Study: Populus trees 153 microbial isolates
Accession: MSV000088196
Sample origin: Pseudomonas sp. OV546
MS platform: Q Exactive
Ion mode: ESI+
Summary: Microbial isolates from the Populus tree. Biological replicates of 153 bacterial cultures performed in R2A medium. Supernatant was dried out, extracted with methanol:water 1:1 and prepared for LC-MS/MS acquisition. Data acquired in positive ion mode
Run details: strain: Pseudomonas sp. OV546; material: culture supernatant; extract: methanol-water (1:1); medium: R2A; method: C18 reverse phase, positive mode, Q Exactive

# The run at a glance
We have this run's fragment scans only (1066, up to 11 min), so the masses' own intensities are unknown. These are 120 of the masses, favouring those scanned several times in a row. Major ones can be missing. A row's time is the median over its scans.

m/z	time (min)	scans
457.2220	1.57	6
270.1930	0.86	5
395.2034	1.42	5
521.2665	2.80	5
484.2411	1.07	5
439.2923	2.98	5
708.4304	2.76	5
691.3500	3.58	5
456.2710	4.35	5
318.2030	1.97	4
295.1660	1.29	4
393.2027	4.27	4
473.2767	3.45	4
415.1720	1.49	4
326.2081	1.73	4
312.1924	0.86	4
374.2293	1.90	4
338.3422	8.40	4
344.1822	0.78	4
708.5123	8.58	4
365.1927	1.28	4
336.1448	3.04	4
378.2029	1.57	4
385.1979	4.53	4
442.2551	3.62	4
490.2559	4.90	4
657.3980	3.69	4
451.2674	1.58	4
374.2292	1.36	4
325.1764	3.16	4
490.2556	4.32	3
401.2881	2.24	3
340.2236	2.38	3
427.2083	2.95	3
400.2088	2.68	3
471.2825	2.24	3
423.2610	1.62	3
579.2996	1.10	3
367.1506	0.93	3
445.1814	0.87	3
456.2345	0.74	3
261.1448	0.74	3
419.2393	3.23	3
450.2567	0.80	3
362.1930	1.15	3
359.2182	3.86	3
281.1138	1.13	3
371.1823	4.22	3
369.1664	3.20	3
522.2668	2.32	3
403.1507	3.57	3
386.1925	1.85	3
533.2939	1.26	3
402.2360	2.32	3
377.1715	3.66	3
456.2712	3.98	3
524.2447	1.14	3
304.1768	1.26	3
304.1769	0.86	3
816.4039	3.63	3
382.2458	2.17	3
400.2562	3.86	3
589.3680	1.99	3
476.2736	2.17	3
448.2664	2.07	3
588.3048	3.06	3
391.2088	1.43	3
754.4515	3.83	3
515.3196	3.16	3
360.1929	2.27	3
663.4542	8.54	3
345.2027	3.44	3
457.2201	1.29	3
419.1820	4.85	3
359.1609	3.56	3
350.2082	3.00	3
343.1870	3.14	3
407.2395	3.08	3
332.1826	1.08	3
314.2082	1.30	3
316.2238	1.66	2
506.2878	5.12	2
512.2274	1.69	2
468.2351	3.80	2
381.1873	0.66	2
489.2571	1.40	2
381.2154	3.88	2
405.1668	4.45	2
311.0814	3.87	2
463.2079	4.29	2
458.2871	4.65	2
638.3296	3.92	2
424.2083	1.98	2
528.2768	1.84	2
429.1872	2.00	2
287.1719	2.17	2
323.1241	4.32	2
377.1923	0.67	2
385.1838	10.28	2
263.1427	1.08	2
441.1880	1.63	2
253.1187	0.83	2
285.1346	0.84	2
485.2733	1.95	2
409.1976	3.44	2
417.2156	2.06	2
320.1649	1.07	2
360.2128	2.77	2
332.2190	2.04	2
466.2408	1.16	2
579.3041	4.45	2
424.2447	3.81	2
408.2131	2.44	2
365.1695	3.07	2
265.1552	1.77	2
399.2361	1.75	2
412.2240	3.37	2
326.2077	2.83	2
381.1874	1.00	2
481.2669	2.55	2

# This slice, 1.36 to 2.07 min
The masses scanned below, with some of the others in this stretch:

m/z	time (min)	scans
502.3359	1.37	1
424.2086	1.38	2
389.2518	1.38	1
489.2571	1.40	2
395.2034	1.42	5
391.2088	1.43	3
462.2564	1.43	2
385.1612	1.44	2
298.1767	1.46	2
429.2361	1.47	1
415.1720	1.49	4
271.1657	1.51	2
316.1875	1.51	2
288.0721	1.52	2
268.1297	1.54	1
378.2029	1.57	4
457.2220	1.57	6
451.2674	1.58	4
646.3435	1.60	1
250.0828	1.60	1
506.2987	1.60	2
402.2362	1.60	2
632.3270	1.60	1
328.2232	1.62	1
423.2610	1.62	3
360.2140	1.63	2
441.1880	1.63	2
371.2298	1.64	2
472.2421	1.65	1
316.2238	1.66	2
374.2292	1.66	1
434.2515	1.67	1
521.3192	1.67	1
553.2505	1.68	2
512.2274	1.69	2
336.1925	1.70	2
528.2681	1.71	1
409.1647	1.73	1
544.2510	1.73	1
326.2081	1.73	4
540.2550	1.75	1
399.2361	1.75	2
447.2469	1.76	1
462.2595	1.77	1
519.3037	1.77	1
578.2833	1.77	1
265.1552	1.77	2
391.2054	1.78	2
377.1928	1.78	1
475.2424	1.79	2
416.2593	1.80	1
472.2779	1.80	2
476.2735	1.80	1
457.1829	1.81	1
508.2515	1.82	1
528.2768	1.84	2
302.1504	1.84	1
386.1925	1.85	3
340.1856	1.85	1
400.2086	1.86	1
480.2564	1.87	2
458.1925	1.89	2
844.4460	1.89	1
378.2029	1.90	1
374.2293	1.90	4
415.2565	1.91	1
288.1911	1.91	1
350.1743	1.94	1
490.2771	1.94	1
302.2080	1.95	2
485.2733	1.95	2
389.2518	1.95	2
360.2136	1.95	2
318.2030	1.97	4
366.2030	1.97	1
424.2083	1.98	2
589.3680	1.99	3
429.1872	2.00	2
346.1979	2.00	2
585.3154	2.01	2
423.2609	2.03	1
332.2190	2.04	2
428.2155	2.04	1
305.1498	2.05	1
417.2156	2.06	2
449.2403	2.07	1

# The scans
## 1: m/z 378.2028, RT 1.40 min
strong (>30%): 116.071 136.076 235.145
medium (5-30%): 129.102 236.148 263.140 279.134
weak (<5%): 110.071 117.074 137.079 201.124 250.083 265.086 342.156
Tentatively Tyr-Val-Pro, CC(C)C(NC(=O)C(N)Cc1ccc(O)cc1)C(=O)N1CCCC1C(=O)O or a related isomer (C19H27N3O5, [M+H]+). Estimated probability 0.69.
Peaks: 116.071 C5H10NO2+; 201.124 C9H17N2O3+ (C10H11NO2 lost); 235.145 C13H19N2O2+ (C6H9NO3 lost); 263.140 C14H19N2O3+ (C5H9NO2 lost); 279.134 C14H19N2O4+ (C5H9NO lost)

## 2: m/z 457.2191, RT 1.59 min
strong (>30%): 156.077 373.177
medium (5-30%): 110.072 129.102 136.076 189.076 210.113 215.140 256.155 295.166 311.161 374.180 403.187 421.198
Ion C21H33N2O9+, likely [M+H]+ of C21H32N2O9; structure open. This scan alone may not settle the call. Estimated probability 0.81.
Peaks: 189.076 C8H13O5+; 210.113 C11H16NO3+; 215.140 C10H19N2O3+; 256.155 C13H22NO4+; 295.166 C15H23N2O4+ (C6H10O5 lost); 311.161 C15H23N2O5+ (C6H10O4 lost); 373.177 C20H25N2O5+; 403.187 C21H27N2O6+ (3 H2O lost); 421.198 C21H29N2O7+ (2 H2O lost)

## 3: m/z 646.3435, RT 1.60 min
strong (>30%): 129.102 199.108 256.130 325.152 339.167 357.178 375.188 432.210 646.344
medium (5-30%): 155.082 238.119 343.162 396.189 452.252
Ion C27H48N7O11+, likely [M+H]+ of C27H47N7O11; structure open. Estimated probability 0.71.
Peaks: 155.082 C7H11N2O2+; 199.108 C9H15N2O3+; 238.119 C11H16N3O3+; 256.130 C11H18N3O4+; 325.152 C14H21N4O5+; 339.167 C15H23N4O5+; 343.162 C14H23N4O6+; 357.178 C15H25N4O6+; 375.188 C15H27N4O7+; 396.189 C17H26N5O6+; 432.210 C17H30N5O8+; 452.252 C21H34N5O6+ (C6H14N2O5 lost); 646.344 C27H48N7O11+ (precursor)

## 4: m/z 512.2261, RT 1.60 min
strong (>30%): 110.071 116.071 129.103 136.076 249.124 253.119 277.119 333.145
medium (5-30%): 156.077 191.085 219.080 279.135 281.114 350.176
Ion C20H38N3O10S+, likely [M+H]+ of C20H37N3O10S; structure open. This scan alone may not settle the call. Estimated probability 0.76.
Peaks: 110.071 C5H8N3+; 116.071 C5H10NO2+; 156.077 C6H10N3O2+; 249.124 C13H17N2O3+; 253.119 C12H17N2O4+; 277.119 C14H17N2O4+; 279.135 C14H19N2O4+; 281.114 C13H17N2O5+; 333.145 C17H21N2O5+; 350.176 C14H28N3O5S+ (C6H10O5 lost)

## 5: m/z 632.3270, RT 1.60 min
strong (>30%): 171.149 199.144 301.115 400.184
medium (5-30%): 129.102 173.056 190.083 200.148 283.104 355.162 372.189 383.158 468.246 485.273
Ion C26H46N7O11+, likely [M+H]+ of C26H45N7O11; structure open. Estimated probability 0.89.
Peaks: 171.149 C9H19N2O+; 173.056 C6H9N2O4+; 190.083 C6H12N3O4+; 199.144 C10H19N2O2+; 283.104 C11H15N4O5+; 301.115 C11H17N4O6+; 355.162 C15H23N4O6+; 372.189 C15H26N5O6+; 400.184 C16H26N5O7+

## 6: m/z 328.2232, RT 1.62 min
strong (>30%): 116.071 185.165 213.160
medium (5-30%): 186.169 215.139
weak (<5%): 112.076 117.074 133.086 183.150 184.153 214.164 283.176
Ion C16H30N3O4+, likely [M+H]+ of C16H29N3O4; structure open. Estimated probability 0.98. Likely class: Carboxylic acids and derivatives.
Peaks: 116.071 C5H10NO2+; 185.165 C10H21N2O+ (C6H9NO3 lost); 213.160 C11H21N2O2+ (C5H9NO2 lost); 215.139 C10H19N2O3+ (C6H11NO lost)
Candidates for C16H29N3O4 [M+H]+, with the chance of each: 0.11 Val-Leu-Pro, CC(C)CC(NC(=O)C(N)C(C)C)C(=O)N1CCCC1C(=O)O; 0.10 Val-Ile-Pro, CCC(C)C(NC(=O)C(N)C(C)C)C(=O)N1CCCC1C(=O)O; 0.05 Ile-Val-Pro, CCC(C)C(N)C(=O)NC(C(=O)N1CCCC1C(=O)O)C(C)C; 0.74 something else

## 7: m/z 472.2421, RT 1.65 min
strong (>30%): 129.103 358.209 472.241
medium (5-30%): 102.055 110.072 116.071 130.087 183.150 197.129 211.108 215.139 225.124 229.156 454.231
Ion formula probably C20H34N5O8+. This scan alone may not settle the call. Estimated probability 0.76.
Peaks: 102.055 C4H8NO2+; 110.072 C5H8N3+; 116.071 C5H10NO2+; 130.087 C6H12NO2+; 183.150 C10H19N2O+; 197.129 C10H17N2O2+; 211.108 C10H15N2O3+; 215.139 C10H19N2O3+; 225.124 C11H17N2O3+; 229.156 C11H21N2O3+; 358.209 C15H28N5O5+ (C5H6O3 lost); 454.231 C20H32N5O7+ (H2O lost); 472.241 C20H34N5O8+ (precursor)

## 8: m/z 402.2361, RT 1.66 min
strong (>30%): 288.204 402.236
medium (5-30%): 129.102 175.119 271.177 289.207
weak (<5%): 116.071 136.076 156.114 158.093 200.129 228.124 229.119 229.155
Ion C17H32N5O6+, likely [M+H]+ of C17H31N5O6; structure open. This scan alone may not settle the call. Estimated probability 0.74.
Peaks: 158.093 C6H12N3O2+; 175.119 C6H15N4O2+; 271.177 C12H23N4O3+ (C5H9NO3 lost); 288.204 C12H26N5O3+ (C5H6O3 lost); 402.236 C17H32N5O6+ (precursor)

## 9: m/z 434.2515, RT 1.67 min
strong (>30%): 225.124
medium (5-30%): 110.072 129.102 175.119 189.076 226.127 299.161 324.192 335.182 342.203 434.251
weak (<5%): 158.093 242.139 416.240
Ion formula probably C19H36N3O8+. Estimated probability 0.67.
Peaks: 110.072 C5H8N3+; 158.093 C6H12N3O2+; 189.076 C8H13O5+; 225.124 C11H17N2O3+; 242.139 C12H20NO4+ (C7H16N2O4 lost); 299.161 C14H23N2O5+ (C5H13NO3 lost); 324.192 C16H26N3O4+; 335.182 C14H27N2O7+ (C5H9NO lost); 342.203 C16H28N3O5+ (C3H8O3 lost); 416.240 C19H34N3O7+ (H2O lost); 434.251 C19H36N3O8+ (precursor)

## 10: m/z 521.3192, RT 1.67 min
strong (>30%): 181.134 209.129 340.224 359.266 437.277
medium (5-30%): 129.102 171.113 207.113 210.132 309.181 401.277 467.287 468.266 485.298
Ion formula probably C23H45N4O9+. Estimated probability 0.78.
Peaks: 171.113 C8H15N2O2+; 181.134 C10H17N2O+; 207.113 C11H15N2O2+; 209.129 C11H17N2O2+; 340.224 C17H30N3O4+ (C6H15NO5 lost); 359.266 C17H35N4O4+ (C6H10O5 lost); 401.277 C19H37N4O5+ (C4H8O4 lost); 437.277 C22H37N4O5+; 467.287 C23H39N4O6+ (3 H2O lost); 485.298 C23H41N4O7+ (2 H2O lost)

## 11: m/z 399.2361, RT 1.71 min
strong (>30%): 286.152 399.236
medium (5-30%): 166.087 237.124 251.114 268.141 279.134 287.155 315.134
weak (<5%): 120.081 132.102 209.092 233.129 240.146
Ion C17H31N6O5+, likely [M+H]+ of C17H30N6O5; structure open. This scan alone may not settle the call. Estimated probability 0.87.
Peaks: 166.087 C9H12NO2+; 209.092 C10H13N2O3+ (C7H18N4O2 lost); 233.129 C13H17N2O2+ (C4H14N4O3 lost); 237.124 C12H17N2O3+ (C5H14N4O2 lost); 251.114 C11H15N4O3+ (C6H16N2O2 lost); 268.141 C11H18N5O3+ (C6H13NO2 lost); 279.134 C14H19N2O4+ (C3H12N4O lost); 286.152 C11H20N5O4+ (C6H11NO lost); 399.236 C17H31N6O5+ (precursor)

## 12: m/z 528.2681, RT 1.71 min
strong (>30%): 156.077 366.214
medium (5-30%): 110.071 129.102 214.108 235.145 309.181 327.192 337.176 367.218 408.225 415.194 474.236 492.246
Ion C23H38N5O9+, likely [M+H]+ of C23H37N5O9; structure open. Estimated probability 0.80.
Peaks: 110.071 C5H8N3+; 156.077 C6H10N3O2+; 214.108 C10H16NO4+; 235.145 C13H19N2O2+; 309.181 C16H25N2O4+; 327.192 C16H27N2O5+; 337.176 C17H25N2O5+ (C6H13N3O4 lost); 366.214 C17H28N5O4+ (C6H10O5 lost); 408.225 C19H30N5O5+ (C4H8O4 lost); 474.236 C23H32N5O6+ (3 H2O lost); 492.246 C23H34N5O7+ (2 H2O lost)

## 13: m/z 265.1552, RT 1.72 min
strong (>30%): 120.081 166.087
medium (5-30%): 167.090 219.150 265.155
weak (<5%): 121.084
Tentatively 2-(5-aminopentanoylamino)-3-phenylpropanoic acid, NCCCCC(=O)NC(Cc1ccccc1)C(=O)O or a related isomer (C14H20N2O3, [M+H]+). Estimated probability 0.51.
Peaks: 166.087 C9H12NO2+ (C5H9NO lost); 219.150 C13H19N2O+ (CH2O2 lost); 265.155 C14H21N2O3+ (precursor)
Candidates for C14H20N2O3 [M+H]+, with the chance of each: 0.13 2-(5-aminopentanoylamino)-3-phenylpropanoic acid, NCCCCC(=O)NC(Cc1ccccc1)C(=O)O; 0.11 2-(4-aminopentanoylamino)-3-phenylpropanoic acid, CC(N)CCC(=O)NC(Cc1ccccc1)C(=O)O; 0.04 2-[(4-amino-2-methylbutanoyl)amino]-3-phenylpropanoic acid, CC(CCN)C(=O)NC(Cc1ccccc1)C(=O)O; 0.72 something else

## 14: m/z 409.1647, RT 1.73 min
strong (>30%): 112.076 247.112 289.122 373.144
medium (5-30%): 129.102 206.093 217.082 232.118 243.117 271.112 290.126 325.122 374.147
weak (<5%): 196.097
Ion formula probably C16H29N2O8S+. Estimated probability 0.64.
Peaks: 112.076 C6H10NO+; 196.097 C10H14NO3+; 217.082 C8H13N2O5+ (C8H16O3S lost); 232.118 C10H18NO5+ (C6H11NO3S lost); 243.117 C11H19N2O2S+ (C5H10O6 lost); 247.112 C10H19N2O3S+ (C6H10O5 lost); 271.112 C12H19N2O3S+ (C4H10O5 lost); 289.122 C12H21N2O4S+ (C4H8O4 lost); 325.122 C15H21N2O4S+; 373.144 C16H25N2O6S+ (2 H2O lost)

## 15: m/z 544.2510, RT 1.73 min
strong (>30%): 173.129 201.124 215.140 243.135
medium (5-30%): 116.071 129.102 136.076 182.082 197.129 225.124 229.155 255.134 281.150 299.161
Ion formula probably C24H38N3O11+. Estimated probability 0.88.
Peaks: 116.071 C5H10NO2+; 173.129 C8H17N2O2+; 182.082 C9H12NO3+; 197.129 C10H17N2O2+; 201.124 C9H17N2O3+; 215.140 C10H19N2O3+; 225.124 C11H17N2O3+; 229.155 C11H21N2O3+; 243.135 C11H19N2O4+; 255.134 C12H19N2O4+; 281.150 C14H21N2O4+; 299.161 C14H23N2O5+

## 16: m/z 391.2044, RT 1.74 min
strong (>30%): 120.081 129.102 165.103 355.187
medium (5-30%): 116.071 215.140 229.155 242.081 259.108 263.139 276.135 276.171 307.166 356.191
Small ions: 165.103 C9H13N2O+, 116.071 C5H10NO2+.

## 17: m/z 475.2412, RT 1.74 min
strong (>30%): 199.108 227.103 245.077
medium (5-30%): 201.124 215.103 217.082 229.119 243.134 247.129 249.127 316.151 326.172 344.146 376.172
Ion formula probably C20H35N4O9+. This scan alone may not settle the call. Estimated probability 0.56.
Peaks: 199.108 C9H15N2O3+; 201.124 C9H17N2O3+; 215.103 C9H15N2O4+; 217.082 C8H13N2O5+; 227.103 C10H15N2O4+; 229.119 C10H17N2O4+; 243.134 C11H19N2O4+; 245.077 C9H13N2O6+; 247.129 C10H19N2O5+; 249.127 C18H17O+; 316.151 C13H22N3O6+ (C7H13NO3 lost); 326.172 C15H24N3O5+ (C5H11NO4 lost); 344.146 C14H22N3O7+ (C6H13NO2 lost); 376.172 C15H26N3O8+ (C5H9NO lost)

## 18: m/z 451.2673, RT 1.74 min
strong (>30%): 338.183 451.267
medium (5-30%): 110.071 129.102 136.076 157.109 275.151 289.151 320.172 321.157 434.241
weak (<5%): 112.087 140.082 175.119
Tentatively Arg-Tyr-Ile, CCC(C)C(NC(=O)C(Cc1ccc(O)cc1)NC(=O)C(N)CCCN=C(N)N)C(=O)O or a related isomer (C21H34N6O5, [M+H]+). Estimated probability 0.52. Likely class: Polypeptides.
Peaks: 110.071 C5H8N3+; 112.087 C5H10N3+; 140.082 C6H10N3O+; 157.109 C6H13N4O+; 175.119 C6H15N4O2+; 275.151 C14H19N4O2+ (C7H16N2O3 lost); 289.151 C11H21N4O5+ (C10H14N2 lost); 320.172 C15H22N5O3+ (C6H13NO2 lost); 321.157 C15H21N4O4+ (C6H14N2O lost); 338.183 C15H24N5O4+ (C6H11NO lost); 434.241 C21H32N5O5+ (NH3 lost); 451.267 C21H35N6O5+ (precursor)
Candidates for C21H34N6O5 [M+H]+, with the chance of each: 0.05 Arg-Tyr-Ile, CCC(C)C(NC(=O)C(Cc1ccc(O)cc1)NC(=O)C(N)CCCN=C(N)N)C(=O)O; 0.05 Arg-Tyr-Leu, CC(C)CC(NC(=O)C(Cc1ccc(O)cc1)NC(=O)C(N)CCCN=C(N)N)C(=O)O; 0.90 something else

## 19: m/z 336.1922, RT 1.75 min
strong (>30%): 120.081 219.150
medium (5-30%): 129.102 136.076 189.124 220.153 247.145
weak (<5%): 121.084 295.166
Tentatively Phe-Val-Ala, CC(NC(=O)C(NC(=O)C(N)Cc1ccccc1)C(C)C)C(=O)O or a related isomer (C17H25N3O4, [M+H]+). Estimated probability 0.50.
Peaks: 189.124 C8H17N2O3+ (C9H9NO lost); 219.150 C13H19N2O+ (C4H7NO3 lost); 247.145 C14H19N2O2+ (C3H7NO2 lost); 295.166 C15H23N2O4+ (C2H3N lost)
Candidates for C17H25N3O4 [M+H]+, with the chance of each: 0.35 Phe-Val-Ala, CC(NC(=O)C(NC(=O)C(N)Cc1ccccc1)C(C)C)C(=O)O; 0.65 something else

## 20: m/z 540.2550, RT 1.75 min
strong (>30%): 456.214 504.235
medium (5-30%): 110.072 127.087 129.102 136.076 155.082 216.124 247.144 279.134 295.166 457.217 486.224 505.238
Ion formula probably C25H38N3O10+. Estimated probability 0.53.
Peaks: 110.072 C5H8N3+; 127.087 C6H11N2O+; 155.082 C7H11N2O2+; 216.124 C10H18NO4+; 247.144 C14H19N2O2+; 279.134 C14H19N2O4+; 295.166 C15H23N2O4+; 456.214 C24H30N3O6+; 486.224 C25H32N3O7+ (3 H2O lost); 504.235 C25H34N3O8+ (2 H2O lost)

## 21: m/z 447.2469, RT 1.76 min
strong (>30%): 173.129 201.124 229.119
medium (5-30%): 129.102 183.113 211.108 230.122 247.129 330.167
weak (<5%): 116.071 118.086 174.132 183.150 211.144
Small ions: 173.129 C8H17N2O2+.

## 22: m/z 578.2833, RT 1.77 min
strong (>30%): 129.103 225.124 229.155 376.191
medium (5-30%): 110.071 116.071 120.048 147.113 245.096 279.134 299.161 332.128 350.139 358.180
Ion C24H44N5O9S+, likely [M+H]+ of C24H43N5O9S; structure open. This scan alone may not settle the call. Estimated probability 0.74.
Peaks: 110.071 C5H8N3+; 116.071 C5H10NO2+; 120.048 C4H10NOS+; 147.113 C6H15N2O2+; 225.124 C11H17N2O3+; 229.155 C11H21N2O3+; 279.134 C14H19N2O4+; 299.161 C14H23N2O5+; 332.128 C13H22N3O5S+; 350.139 C13H24N3O6S+; 358.180 C16H28N3O4S+; 376.191 C16H30N3O5S+

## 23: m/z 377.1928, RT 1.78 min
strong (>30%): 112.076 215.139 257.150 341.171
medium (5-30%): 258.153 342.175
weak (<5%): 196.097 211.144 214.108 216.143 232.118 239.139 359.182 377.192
Ion C16H29N2O8+, likely [M+H]+ of C16H28N2O8; structure open. Estimated probability 0.77.
Peaks: 112.076 C6H10NO+; 196.097 C10H14NO3+ (C6H15NO5 lost); 211.144 C11H19N2O2+ (C5H10O6 lost); 215.139 C10H19N2O3+ (C6H10O5 lost); 232.118 C10H18NO5+ (C6H11NO3 lost); 257.150 C12H21N2O4+ (C4H8O4 lost); 341.171 C16H25N2O6+ (2 H2O lost); 359.182 C16H27N2O7+ (H2O lost); 377.192 C16H29N2O8+ (precursor)

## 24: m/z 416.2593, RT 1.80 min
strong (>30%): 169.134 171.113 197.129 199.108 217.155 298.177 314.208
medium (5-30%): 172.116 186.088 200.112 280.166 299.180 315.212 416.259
Small ions: 171.113 C8H15N2O2+, 169.134 C9H17N2O+.

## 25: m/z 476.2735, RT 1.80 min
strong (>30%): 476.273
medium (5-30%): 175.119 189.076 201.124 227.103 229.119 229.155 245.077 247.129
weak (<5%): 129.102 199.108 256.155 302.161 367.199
Not annotated.

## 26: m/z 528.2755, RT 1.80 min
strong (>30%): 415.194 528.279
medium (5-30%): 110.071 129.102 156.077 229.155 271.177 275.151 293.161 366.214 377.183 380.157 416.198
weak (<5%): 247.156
Ion formula probably C22H38N7O8+. This scan alone may not settle the call. Estimated probability 0.76.
Peaks: 110.071 C5H8N3+; 156.077 C6H10N3O2+; 229.155 C11H21N2O3+; 247.156 C13H19N4O+; 271.177 C12H23N4O3+; 275.151 C14H19N4O2+; 293.161 C14H21N4O3+; 366.214 C17H28N5O4+ (C5H10N2O4 lost); 377.183 C18H25N4O5+ (C4H13N3O3 lost); 380.157 C16H22N5O6+ (C6H16N2O2 lost); 415.194 C16H27N6O7+ (C6H11NO lost); 528.279 C22H38N7O8+ (precursor)

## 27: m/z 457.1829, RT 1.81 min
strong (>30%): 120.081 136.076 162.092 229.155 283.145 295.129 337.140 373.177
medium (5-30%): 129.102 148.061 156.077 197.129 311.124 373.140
Ion formula probably C20H29N2O10+. Estimated probability 0.75.
Peaks: 148.061 C5H10NO4+; 162.092 C10H12NO+; 197.129 C10H17N2O2+; 229.155 C11H21N2O3+; 283.145 C17H19N2O2+; 295.129 C14H19N2O5+ (C6H10O5 lost); 311.124 C14H19N2O6+ (C6H10O4 lost); 337.140 C16H21N2O6+ (C4H8O4 lost); 373.140 C19H21N2O6+

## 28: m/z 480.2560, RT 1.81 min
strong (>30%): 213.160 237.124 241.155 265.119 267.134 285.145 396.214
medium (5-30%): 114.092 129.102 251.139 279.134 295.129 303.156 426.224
Mass differences fit 3 H2O to 426.224. Small ions: 114.092 C6H12NO+.

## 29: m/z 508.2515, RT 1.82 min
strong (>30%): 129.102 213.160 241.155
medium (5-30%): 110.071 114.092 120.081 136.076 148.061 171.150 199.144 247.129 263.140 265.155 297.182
Small ions: 171.150 C9H19N2O+, 148.061 C5H10NO4+, 114.092 C6H12NO+, 110.071 C5H8N3+.

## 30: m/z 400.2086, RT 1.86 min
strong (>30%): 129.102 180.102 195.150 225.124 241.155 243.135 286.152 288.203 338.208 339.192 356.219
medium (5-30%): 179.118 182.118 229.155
Ion formula probably C18H30N3O7+. Estimated probability 0.51.
Peaks: 179.118 C10H15N2O+; 180.102 C10H14NO2+; 182.118 C10H16NO2+; 195.150 C11H19N2O+; 225.124 C11H17N2O3+ (C7H13NO4 lost); 229.155 C11H21N2O3+ (C7H9NO4 lost); 241.155 C12H21N2O3+ (C6H9NO4 lost); 243.135 C11H19N2O4+ (C7H11NO3 lost); 286.152 C13H22N2O5+•; 338.208 C17H28N3O4+ (CH2O3 lost); 339.192 C17H27N2O5+ (CH3NO2 lost); 356.219 C17H30N3O5+ (CO2 lost)

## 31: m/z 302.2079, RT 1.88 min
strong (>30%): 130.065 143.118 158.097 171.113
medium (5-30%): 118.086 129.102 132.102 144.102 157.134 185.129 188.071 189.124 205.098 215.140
Ion C14H28N3O4+, likely [M+H]+ of C14H27N3O4; structure open. Estimated probability 0.76.
Peaks: 118.086 C5H12NO2+ (C9H16N2O2 lost); 130.065 C9H8N+; 132.102 C6H14NO2+ (C8H14N2O2 lost); 143.118 C7H15N2O+ (C7H13NO3 lost); 144.102 C7H14NO2+ (C7H14N2O2 lost); 157.134 C8H17N2O+ (C6H11NO3 lost); 158.097 C11H12N+; 171.113 C8H15N2O2+ (C6H13NO2 lost); 185.129 C9H17N2O2+ (C5H11NO2 lost); 189.124 C8H17N2O3+ (C6H11NO lost); 215.140 C10H19N2O3+ (C4H9NO lost)
Candidates for C14H27N3O4 [M+H]+, with the chance of each: 0.18 Val-Ala-Ile, CCC(C)C(NC(=O)C(C)NC(=O)C(N)C(C)C)C(=O)O; 0.08 Gly-Ile-Ile, CCC(C)C(NC(=O)C(NC(=O)CN)C(C)CC)C(=O)O; 0.07 Gly-Leu-Ile, CCC(C)C(NC(=O)C(CC(C)C)NC(=O)CN)C(=O)O; 0.06 Ala-Val-Ile, CCC(C)C(NC(=O)C(NC(=O)C(C)N)C(C)C)C(=O)O; 0.06 Ala-Val-Leu, CC(C)CC(NC(=O)C(NC(=O)C(C)N)C(C)C)C(=O)O; 0.55 something else

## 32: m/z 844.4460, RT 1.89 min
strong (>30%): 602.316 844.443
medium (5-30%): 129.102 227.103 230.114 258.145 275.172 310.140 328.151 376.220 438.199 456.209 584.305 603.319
Ion formula probably C36H62N9O14+. Estimated probability 0.68.
Peaks: 227.103 C10H15N2O4+; 230.114 C9H16N3O4+; 275.172 C11H23N4O4+; 844.443 C36H62N9O14+ (precursor)

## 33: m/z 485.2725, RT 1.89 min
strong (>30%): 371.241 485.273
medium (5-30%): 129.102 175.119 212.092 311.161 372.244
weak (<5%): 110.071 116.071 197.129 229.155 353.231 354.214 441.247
Ion formula probably C21H37N6O7+. Estimated probability 0.59.
Peaks: 175.119 C6H15N4O2+; 212.092 C10H14NO4+; 311.161 C15H23N2O5+ (C6H14N4O2 lost); 354.214 C16H28N5O4+ (C5H9NO3 lost); 371.241 C16H31N6O4+ (C5H6O3 lost); 485.273 C21H37N6O7+ (precursor)

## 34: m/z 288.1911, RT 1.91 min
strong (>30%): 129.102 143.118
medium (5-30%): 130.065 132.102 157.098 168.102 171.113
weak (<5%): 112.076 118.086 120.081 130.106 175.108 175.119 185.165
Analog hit: ValylIsoleucine | CCC(C)C(NC(=O)C(N)C(C)C)C(=O)O | [M+H]+ | delta +57.0215 | +C2H3NO. Ion C13H26N3O4+, neutral C13H25N3O4. The formula is firmer than the structure.
Peaks: 112.076 C6H10NO+ (C7H16N2O3 lost); 132.102 C6H14NO2+ (C7H12N2O2 lost); 143.118 C7H15N2O+ (C6H11NO3 lost); 185.165 C10H21N2O+ (C3H5NO3 lost)

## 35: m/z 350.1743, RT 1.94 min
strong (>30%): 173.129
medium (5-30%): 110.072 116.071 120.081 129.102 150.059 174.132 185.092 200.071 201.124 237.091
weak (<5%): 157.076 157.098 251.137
Ion C14H28N3O5S+, likely [M+H]+ of C14H27N3O5S; structure open. Estimated probability 0.96. Likely class: Carboxylic acids and derivatives.
Peaks: 110.072 C5H8N3+; 116.071 C5H10NO2+; 150.059 C5H12NO2S+; 157.076 C10H9N2+; 157.098 C7H13N2O2+ (C7H15NO3S lost); 173.129 C8H17N2O2+ (C6H11NO3S lost); 185.092 C8H13N2O3+ (C6H15NO2S lost); 200.071 C4H14N3O4S+ (C10H14O lost); 201.124 C9H17N2O3+ (C5H11NO2S lost); 237.091 C8H17N2O4S+ (C6H11NO lost)

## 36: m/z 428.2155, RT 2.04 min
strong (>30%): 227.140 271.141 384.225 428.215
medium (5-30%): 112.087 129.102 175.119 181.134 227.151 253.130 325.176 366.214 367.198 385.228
Ion formula C21H31N3NaO5+; adduct and structure open. Another ion of the same compound would help confirm this. Estimated probability 0.97.
Peaks: 112.087 C5H10N3+; 181.134 C10H17N2O+; 227.140 C11H19N2O3+; 271.141 C13H21NO5+•; 325.176 C16H25N2O5+ (C5H6NNa lost); 366.214 C20H29N3NaO2+ (CH2O3 lost); 367.198 C20H28N2NaO3+ (CH3NO2 lost); 384.225 C20H31N3NaO3+ (CO2 lost); 428.215 C21H31N3NaO5+ (precursor)

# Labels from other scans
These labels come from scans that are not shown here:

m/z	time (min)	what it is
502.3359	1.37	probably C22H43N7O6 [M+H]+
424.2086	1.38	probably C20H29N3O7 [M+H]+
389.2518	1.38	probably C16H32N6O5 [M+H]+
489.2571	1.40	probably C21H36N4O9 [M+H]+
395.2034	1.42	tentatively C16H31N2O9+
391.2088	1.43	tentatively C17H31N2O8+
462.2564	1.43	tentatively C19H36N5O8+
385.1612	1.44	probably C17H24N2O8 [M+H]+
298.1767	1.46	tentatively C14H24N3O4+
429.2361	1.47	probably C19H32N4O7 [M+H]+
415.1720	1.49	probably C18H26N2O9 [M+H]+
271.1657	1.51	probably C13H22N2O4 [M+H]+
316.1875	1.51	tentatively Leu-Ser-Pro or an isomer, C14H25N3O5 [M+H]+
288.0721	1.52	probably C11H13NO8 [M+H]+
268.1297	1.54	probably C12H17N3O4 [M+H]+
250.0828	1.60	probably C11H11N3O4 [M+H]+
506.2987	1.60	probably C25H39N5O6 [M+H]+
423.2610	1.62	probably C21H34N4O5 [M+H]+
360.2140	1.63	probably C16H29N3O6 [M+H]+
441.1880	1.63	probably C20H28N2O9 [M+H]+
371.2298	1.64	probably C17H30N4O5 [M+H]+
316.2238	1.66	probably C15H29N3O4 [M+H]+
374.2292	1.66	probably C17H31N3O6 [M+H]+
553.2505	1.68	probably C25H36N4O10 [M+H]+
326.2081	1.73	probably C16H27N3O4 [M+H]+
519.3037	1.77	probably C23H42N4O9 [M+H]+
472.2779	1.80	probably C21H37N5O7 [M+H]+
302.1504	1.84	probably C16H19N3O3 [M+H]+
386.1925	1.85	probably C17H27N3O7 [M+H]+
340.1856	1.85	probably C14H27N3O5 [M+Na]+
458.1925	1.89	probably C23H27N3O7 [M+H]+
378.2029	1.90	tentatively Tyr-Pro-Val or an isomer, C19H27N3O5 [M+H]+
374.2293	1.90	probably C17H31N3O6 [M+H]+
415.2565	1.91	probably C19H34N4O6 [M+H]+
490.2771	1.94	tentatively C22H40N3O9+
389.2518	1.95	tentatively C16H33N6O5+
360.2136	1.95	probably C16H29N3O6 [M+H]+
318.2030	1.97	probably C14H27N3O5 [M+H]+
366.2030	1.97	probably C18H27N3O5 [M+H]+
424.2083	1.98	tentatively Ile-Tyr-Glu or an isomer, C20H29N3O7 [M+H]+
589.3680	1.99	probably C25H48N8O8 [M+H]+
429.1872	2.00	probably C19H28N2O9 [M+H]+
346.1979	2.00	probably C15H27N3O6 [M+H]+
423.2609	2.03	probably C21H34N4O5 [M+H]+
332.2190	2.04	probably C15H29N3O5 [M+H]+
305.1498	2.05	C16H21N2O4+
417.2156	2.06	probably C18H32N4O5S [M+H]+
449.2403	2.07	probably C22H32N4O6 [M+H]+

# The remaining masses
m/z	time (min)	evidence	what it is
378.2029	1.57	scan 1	tentatively Tyr-Val-Pro or an isomer, C19H27N3O5 [M+H]+
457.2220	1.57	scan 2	probably C21H32N2O9 [M+H]+
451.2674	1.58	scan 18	tentatively Arg-Tyr-Ile or an isomer, C21H34N6O5 [M+H]+
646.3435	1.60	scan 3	probably C27H47N7O11 [M+H]+
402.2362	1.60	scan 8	probably C17H31N5O6 [M+H]+
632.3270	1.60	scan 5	probably C26H45N7O11 [M+H]+
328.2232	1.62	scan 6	probably C16H29N3O4 [M+H]+
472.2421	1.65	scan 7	tentatively C20H34N5O8+
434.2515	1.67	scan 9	tentatively C19H36N3O8+
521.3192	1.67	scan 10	tentatively C23H45N4O9+
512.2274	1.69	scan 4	probably C20H37N3O10S [M+H]+
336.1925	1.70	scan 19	tentatively Phe-Val-Ala or an isomer, C17H25N3O4 [M+H]+
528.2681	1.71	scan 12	probably C23H37N5O9 [M+H]+
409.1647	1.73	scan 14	tentatively C16H29N2O8S+
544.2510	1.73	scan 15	tentatively C24H38N3O11+
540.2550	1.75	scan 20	tentatively C25H38N3O10+
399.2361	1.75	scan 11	probably C17H30N6O5 [M+H]+
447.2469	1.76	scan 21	unassigned
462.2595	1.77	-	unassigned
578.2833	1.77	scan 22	probably C24H43N5O9S [M+H]+
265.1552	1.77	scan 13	tentatively 2-(5-aminopentanoylamino)-3-phenylpropanoic acid or an isomer, C14H20N2O3 [M+H]+
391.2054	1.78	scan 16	unassigned
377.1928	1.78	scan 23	probably C16H28N2O8 [M+H]+
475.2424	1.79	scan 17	tentatively C20H35N4O9+
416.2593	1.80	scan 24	unassigned
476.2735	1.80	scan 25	unassigned
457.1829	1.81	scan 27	tentatively C20H29N2O10+
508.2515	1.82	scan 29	unassigned
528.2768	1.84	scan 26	tentatively C22H38N7O8+
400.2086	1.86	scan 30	tentatively C18H30N3O7+
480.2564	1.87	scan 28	unassigned
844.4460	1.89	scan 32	tentatively C36H62N9O14+
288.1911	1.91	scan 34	probably C13H25N3O4 [M+H]+
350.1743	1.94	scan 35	probably C14H27N3O5S [M+H]+
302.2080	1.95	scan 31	probably C14H27N3O4 [M+H]+
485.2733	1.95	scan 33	tentatively C21H37N6O7+
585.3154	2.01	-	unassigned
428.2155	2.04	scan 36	probably C21H31N3NaO5+